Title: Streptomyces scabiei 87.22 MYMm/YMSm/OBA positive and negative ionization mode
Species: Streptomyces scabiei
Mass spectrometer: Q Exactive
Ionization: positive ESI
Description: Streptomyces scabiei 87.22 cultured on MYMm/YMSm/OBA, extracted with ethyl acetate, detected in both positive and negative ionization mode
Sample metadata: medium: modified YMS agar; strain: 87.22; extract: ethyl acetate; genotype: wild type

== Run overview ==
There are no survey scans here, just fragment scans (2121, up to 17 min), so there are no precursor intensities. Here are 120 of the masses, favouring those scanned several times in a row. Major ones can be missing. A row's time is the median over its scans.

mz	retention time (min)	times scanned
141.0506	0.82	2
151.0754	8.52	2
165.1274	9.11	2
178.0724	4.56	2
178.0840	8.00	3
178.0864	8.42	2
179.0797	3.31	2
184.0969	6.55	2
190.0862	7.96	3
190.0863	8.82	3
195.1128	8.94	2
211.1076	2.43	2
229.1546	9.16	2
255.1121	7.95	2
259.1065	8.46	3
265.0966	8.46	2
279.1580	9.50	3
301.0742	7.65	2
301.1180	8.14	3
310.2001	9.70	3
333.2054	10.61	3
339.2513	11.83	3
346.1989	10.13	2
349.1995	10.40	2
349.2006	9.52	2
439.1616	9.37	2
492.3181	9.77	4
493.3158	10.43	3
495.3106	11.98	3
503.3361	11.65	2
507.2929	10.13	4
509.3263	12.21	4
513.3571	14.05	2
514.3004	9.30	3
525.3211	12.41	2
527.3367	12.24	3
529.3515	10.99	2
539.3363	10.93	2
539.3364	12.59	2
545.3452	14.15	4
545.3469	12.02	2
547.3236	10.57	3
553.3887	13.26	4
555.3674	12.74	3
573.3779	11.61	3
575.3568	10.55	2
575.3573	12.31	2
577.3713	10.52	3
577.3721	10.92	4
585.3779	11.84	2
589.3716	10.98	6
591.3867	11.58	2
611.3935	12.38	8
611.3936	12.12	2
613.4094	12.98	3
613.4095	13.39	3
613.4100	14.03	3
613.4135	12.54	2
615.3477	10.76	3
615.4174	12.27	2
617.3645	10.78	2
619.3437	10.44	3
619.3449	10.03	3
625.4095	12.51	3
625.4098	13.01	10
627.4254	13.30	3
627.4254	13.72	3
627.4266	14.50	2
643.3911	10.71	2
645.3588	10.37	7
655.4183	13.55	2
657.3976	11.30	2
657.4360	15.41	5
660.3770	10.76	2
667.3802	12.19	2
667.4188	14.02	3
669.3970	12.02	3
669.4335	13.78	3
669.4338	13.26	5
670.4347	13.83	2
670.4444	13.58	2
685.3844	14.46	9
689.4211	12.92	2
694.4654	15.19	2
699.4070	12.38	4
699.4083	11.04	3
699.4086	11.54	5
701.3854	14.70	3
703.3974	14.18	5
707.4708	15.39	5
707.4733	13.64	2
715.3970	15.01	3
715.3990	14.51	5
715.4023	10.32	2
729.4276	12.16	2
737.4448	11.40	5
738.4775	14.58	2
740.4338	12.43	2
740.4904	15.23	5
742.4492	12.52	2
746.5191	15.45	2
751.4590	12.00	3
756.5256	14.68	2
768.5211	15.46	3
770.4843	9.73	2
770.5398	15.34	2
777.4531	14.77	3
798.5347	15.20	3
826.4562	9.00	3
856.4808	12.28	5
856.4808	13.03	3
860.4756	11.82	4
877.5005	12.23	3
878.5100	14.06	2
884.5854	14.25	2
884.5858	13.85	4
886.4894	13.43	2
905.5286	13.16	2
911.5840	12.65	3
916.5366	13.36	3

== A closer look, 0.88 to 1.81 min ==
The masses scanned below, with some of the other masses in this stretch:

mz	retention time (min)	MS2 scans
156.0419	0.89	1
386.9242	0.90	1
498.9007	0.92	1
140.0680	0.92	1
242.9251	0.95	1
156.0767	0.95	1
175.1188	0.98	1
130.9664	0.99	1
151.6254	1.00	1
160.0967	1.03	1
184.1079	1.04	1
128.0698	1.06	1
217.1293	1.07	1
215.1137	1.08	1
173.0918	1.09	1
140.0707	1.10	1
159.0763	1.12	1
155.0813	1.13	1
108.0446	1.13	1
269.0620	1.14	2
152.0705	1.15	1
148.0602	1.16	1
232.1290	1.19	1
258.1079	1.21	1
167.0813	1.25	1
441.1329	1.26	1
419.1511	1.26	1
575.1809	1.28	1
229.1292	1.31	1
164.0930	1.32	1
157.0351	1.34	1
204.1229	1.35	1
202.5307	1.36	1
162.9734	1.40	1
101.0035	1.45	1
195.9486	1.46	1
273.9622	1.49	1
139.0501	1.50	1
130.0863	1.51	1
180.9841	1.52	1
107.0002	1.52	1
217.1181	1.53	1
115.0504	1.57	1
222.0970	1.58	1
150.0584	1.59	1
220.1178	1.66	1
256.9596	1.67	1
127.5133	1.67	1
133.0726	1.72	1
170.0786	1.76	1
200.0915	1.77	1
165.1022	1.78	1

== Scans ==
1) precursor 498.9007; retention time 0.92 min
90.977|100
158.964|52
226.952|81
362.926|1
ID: Likely salt cluster ion. (p = 0.96)

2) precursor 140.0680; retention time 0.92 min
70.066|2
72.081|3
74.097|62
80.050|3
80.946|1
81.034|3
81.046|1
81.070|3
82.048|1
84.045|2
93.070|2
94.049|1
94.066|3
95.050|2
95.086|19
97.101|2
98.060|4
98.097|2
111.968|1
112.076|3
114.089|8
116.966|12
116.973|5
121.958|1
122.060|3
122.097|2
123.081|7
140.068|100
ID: Small ions: 98.060 C5H8NO+, 72.081 C4H10N+. No formula scored well. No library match.

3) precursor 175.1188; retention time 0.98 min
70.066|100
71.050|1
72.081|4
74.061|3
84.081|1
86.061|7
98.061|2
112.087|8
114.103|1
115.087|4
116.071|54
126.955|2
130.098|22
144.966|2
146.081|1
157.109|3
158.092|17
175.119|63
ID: [M+H]+ of C6H14N4O2, probably Arginine, NC(N)=NCCCC(N)C(=O)O. (p = 0.83). Class: Carboxylic acids and derivatives.
Peaks: 70.066 = C4H8N+ (loss of C2H7N3O2) | 72.081 = C4H10N+ (loss of C2H5N3O2) | 86.061 = C4H8NO+ (loss of C2H7N3O) | 112.087 = C5H10N3+ (loss of CH5NO2) | 116.071 = C5H10NO2+ (*CCCC(N)C(=O)O) | 130.098 = C5H12N3O+ (loss of CH3NO) | 158.092 = C6H12N3O2+ (loss of NH3) | 175.119 = precursor
Structure candidates for C6H14N4O2 [M+H]+, most likely first: Arginine, NC(N)=NCCCC(N)C(=O)O (0.83) | other (0.17)

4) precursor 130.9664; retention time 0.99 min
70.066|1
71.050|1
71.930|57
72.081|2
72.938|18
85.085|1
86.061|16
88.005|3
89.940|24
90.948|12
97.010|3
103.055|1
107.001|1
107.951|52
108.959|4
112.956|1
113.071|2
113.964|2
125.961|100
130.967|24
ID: Likely inorganic or metal-containing ion. (p = 0.80)

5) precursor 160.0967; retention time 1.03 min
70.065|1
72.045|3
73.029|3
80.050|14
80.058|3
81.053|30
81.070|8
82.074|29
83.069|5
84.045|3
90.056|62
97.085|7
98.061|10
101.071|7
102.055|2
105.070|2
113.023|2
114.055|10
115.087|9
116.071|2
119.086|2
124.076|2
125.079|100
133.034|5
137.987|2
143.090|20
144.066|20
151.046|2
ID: Likely formula C7H13NO3 ([M+H]+, ion C7H14NO3+). Some main peaks are unassigned, so the spectrum may be mixed.

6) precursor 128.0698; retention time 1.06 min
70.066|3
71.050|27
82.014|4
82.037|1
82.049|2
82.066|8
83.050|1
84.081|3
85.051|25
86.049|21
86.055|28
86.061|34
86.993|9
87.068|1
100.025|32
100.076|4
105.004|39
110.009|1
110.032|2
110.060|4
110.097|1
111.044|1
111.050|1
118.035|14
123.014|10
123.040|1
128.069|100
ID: Mass differences fit CO to 100.076, C2H2O to 86.061, CH2O2 to 82.066. Small ions: 110.060 C6H8NO+, 100.076 C5H10NO+, 86.061 C4H8NO+, 84.081 C5H10N+, 82.066 C5H8N+. No formula scored well. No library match.

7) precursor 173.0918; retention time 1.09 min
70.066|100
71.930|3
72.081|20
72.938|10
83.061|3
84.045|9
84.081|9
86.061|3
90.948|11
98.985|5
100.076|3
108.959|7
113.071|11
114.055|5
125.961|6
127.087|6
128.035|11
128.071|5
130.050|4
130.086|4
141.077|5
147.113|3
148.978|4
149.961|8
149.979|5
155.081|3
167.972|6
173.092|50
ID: Likely formula C7H12N2O3 ([M+H]+, ion C7H13N2O3+). (p = 0.73).
Peaks: 70.066 = C4H8N+ (loss of C3H5NO3) | 72.081 = C4H10N+ (loss of C3H3NO3) | 84.045 = C4H6NO+ (loss of C3H7NO2) | 84.081 = C5H10N+ (loss of C2H3NO3) | 113.071 = C5H9N2O+ (loss of C2H4O2) | 114.055 = C5H8NO2+ (loss of C2H5NO) | 127.087 = C6H11N2O+ (loss of CH2O2) | 128.035 = C5H6NO3+ (loss of C2H7N) | 128.071 = C6H10NO2+ (loss of CH3NO) | 130.086 = C6H12NO2+ (loss of HNCO) | 173.092 = precursor

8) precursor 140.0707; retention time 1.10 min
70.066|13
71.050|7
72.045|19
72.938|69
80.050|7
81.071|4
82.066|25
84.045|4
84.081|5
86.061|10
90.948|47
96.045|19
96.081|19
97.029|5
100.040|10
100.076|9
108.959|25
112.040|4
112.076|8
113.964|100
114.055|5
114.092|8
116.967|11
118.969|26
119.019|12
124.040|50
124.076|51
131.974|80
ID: Ion formula probably C7H10NO2+. Some main peaks are unassigned, so the spectrum may be mixed.

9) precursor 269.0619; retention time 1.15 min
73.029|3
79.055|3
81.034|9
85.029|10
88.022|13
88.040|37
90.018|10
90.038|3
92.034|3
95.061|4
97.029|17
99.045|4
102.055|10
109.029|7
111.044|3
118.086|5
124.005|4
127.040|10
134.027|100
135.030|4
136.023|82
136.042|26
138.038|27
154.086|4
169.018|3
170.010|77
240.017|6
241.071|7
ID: [M+H]+ of C8H16N2O4S2; best candidate, uncertain: CNC(CSSCC(NC)C(=O)O)C(=O)O. (p = 0.56). Class: Carboxylic acids and derivatives. This scan alone may not settle the call.
Peaks: 81.034 = C5H5O+ | 85.029 = C4H5O2+ (loss of C4H12N2O2S2) | 88.022 = C3H6NS+ (loss of C5H11NO4S) | 88.040 = C3H6NO2+ (loss of C5H11NO2S2) | 95.061 = C5H7N2+ | 97.029 = C5H5O2+ | 102.055 = C4H8NO2+ (loss of C4H9NO2S2) | 109.029 = C6H5O2+ | 118.086 = C5H12NO2+ (loss of C3H5NO2S2) | 127.040 = C6H7O3+ | 134.027 = C4H8NO2S+ (loss of C4H9NO2S) | 136.042 = C4H10NO2S+ (loss of C4H7NO2S) | 138.038 = C7H8NS+ | 170.010 = C7H8NS2+
Structure candidates for C8H16N2O4S2 [M+H]+, most likely first: CNC(CSSCC(NC)C(=O)O)C(=O)O (0.56) | other (0.44)

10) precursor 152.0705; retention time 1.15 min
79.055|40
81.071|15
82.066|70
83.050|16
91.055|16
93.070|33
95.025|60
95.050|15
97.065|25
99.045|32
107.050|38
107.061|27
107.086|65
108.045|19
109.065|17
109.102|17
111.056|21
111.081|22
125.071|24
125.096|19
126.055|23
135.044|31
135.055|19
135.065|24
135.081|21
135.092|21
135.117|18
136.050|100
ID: Likely formula C8H9NO2 ([M+H]+, ion C8H10NO2+).

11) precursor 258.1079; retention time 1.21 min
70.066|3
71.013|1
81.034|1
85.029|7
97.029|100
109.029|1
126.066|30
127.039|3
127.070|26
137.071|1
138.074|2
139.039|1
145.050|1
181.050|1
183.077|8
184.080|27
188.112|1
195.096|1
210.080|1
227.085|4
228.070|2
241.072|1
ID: Mass differences fit C5H8O4 to 126.066. Small ions: 126.066 C5H8N3O+, 97.029 C5H5O2+, 85.029 C4H5O2+. No formula scored well. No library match.

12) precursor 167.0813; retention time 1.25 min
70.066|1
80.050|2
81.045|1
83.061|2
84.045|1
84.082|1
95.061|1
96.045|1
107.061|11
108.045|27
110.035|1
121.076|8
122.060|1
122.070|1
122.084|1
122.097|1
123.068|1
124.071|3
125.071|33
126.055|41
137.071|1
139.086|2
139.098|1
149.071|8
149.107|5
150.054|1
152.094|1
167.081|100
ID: Ion formula C8H11N2O2+; adduct and structure open. (p = 1.00).
Peaks: 80.050 = C5H6N+ (loss of C3H5NO2) | 83.061 = C4H7N2+ (loss of C4H4O2) | 107.061 = C6H7N2+ (loss of C2H4O2) | 108.045 = C6H6NO+ (loss of C2H5NO) | 121.076 = C7H9N2+ (loss of CH2O2) | 125.071 = C6H9N2O+ (loss of C2H2O) | 126.055 = C6H8NO2+ (loss of C2H3N) | 139.086 = C7H11N2O+ (loss of CO) | 149.071 = C8H9N2O+ (loss of H2O) | 167.081 = precursor

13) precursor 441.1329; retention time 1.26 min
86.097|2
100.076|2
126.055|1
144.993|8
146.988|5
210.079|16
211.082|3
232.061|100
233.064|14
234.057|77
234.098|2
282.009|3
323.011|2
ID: Ion formula probably C14H30N2NaO8S2+. (p = 0.86). Class: Oxazinanes.
Peaks: 144.993 = C3H6NaO3S+ | 210.079 = C7H16NO4S+

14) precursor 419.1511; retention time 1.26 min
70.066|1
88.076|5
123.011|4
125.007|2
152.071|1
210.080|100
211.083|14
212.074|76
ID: Ion formula C14H31N2O8S2+; adduct and structure open. (p = 0.97). Class: Oxazinanes.
Peaks: 88.076 = C4H10NO+ | 210.080 = C7H16NO4S+ | 212.074 = C10H14NO2S+

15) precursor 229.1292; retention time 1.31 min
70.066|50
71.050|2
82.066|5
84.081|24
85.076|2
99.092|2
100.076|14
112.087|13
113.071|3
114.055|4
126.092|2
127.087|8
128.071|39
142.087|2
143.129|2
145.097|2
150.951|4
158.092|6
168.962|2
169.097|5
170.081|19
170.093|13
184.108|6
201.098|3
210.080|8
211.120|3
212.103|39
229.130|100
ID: Likely formula C9H16N4O3 ([M+H]+, ion C9H17N4O3+). (p = 0.77). Class: Carboxylic acids and derivatives.
Peaks: 70.066 = C4H8N+ (loss of C5H9N3O3) | 82.066 = C5H8N+ (loss of C4H9N3O3) | 84.081 = C5H10N+ (loss of C4H7N3O3) | 100.076 = C5H10NO+ (loss of C4H7N3O2) | 112.087 = C5H10N3+ (loss of C4H7NO3) | 113.071 = C5H9N2O+ (loss of C4H8N2O2) | 114.055 = C5H8NO2+ (loss of C4H9N3O) | 127.087 = C6H11N2O+ (loss of C3H6N2O2) | 128.071 = C6H10NO2+ (loss of C3H7N3O) | 143.129 = C6H15N4+ (loss of C3H2O3) | 158.092 = C6H12N3O2+ (loss of C3H5NO) | 169.097 = C8H13N2O2+ (loss of CH4N2O) | 170.081 = C8H12NO3+ (loss of CH5N3) | 170.093 = C7H12N3O2+ (loss of C2H5NO) | 184.108 = C8H14N3O2+ (loss of CH3NO) | 201.098 = C7H13N4O3+ (loss of C2H4) | 211.120 = C9H15N4O2+ (loss of H2O) | 212.103 = C9H14N3O3+ (loss of NH3) | 229.130 = precursor

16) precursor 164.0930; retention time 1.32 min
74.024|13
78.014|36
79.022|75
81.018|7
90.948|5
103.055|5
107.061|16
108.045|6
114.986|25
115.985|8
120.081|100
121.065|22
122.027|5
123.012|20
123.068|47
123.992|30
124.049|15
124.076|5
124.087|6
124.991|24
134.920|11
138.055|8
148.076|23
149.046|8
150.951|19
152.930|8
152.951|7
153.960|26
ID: Small ions: 121.065 C8H9O+, 120.081 C8H10N+, 108.045 C6H6NO+, 107.061 C6H7N2+, 103.055 C8H7+. Often a marker: 120.081 (phenylalanine immonium); isomers are possible. No formula scored well. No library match.

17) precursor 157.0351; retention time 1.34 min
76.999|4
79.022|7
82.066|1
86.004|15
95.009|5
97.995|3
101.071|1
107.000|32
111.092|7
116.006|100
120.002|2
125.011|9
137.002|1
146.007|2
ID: Ion formula probably C4H13O2S2+. This spectrum alone may not be enough to confirm it. Some main peaks are unassigned, so the spectrum may be mixed.

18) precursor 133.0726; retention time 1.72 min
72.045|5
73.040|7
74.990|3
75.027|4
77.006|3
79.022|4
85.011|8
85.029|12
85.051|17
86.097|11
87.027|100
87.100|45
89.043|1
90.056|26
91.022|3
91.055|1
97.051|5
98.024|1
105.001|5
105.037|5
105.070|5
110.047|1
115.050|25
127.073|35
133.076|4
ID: Small ions: 90.056 C3H8NO2+. No formula scored well. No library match.

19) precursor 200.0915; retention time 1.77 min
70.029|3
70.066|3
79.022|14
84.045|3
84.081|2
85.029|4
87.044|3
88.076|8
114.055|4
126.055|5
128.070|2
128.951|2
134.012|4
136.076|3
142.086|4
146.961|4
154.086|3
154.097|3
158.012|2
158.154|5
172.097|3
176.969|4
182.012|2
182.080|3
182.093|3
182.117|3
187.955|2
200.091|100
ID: Ion formula C9H14NO4+; adduct and structure open. This scan alone may not settle the call.

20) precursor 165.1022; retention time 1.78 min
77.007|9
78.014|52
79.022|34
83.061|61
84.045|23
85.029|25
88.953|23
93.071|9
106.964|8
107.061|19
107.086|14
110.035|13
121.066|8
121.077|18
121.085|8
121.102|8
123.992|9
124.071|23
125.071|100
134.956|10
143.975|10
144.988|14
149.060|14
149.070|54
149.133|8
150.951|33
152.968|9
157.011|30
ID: Ion formula probably C9H13N2O+. (p = 0.74).
Peaks: 83.061 = C4H7N2+ (loss of C5H6O) | 84.045 = C4H6NO+ (loss of C5H7N) | 93.071 = C7H9+ (loss of C2H4N2O) | 107.061 = C6H7N2+ (loss of C3H6O) | 107.086 = C8H11+ (loss of CH2N2O) | 121.066 = C8H9O+ (loss of CH4N2) | 121.077 = C7H9N2+ (loss of C2H4O) | 125.071 = C6H9N2O+ (loss of C3H4) | 149.070 = C8H9N2O+ (loss of CH4)

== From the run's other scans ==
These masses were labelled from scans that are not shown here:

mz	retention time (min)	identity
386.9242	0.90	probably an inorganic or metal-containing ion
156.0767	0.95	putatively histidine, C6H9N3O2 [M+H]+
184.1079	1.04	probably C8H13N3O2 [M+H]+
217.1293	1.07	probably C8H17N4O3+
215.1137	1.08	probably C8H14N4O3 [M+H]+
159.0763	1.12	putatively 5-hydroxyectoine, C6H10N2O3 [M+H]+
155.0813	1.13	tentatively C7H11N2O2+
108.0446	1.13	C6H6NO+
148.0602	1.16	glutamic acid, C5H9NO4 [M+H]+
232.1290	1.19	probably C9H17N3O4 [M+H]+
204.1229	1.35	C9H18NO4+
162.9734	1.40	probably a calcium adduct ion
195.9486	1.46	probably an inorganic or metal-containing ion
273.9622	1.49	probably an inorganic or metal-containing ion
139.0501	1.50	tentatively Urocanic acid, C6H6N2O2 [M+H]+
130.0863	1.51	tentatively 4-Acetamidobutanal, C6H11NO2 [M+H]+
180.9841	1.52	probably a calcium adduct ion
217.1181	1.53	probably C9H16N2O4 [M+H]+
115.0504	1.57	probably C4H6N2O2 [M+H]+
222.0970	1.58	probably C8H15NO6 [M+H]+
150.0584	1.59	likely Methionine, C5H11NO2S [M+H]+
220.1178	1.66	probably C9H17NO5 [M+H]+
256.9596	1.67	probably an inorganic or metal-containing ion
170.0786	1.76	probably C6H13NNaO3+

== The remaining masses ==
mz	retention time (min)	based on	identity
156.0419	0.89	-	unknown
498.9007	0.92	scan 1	probably a salt cluster ion
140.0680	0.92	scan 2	unknown
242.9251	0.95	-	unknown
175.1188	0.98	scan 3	likely Arginine, C6H14N4O2 [M+H]+
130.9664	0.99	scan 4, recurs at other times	probably an inorganic or metal-containing ion (perhaps background, or a peak's tail)
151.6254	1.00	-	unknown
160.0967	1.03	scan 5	probably C7H13NO3 [M+H]+ (the spectrum may be mixed)
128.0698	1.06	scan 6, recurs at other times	unknown (perhaps background, or a peak's tail)
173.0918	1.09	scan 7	probably C7H12N2O3 [M+H]+
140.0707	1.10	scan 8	tentatively C7H10NO2+ (the spectrum may be mixed)
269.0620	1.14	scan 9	tentatively CNC(CSSCC(NC)C(=O)O)C(=O)O, C8H16N2O4S2 [M+H]+
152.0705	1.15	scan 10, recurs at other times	probably C8H9NO2 [M+H]+ (perhaps background, or a peak's tail)
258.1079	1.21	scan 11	unknown
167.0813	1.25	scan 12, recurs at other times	C8H11N2O2+ (perhaps background, or a peak's tail)
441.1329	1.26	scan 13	tentatively C14H30N2NaO8S2+
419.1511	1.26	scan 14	C14H31N2O8S2+
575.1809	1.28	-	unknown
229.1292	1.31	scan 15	probably C9H16N4O3 [M+H]+
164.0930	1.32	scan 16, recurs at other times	unknown (perhaps background, or a peak's tail)
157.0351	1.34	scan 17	tentatively C4H13O2S2+ (the spectrum may be mixed)
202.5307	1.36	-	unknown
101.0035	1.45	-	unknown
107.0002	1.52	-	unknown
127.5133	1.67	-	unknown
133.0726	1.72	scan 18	unknown
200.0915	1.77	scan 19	probably C9H14NO4+
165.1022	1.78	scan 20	tentatively C9H13N2O+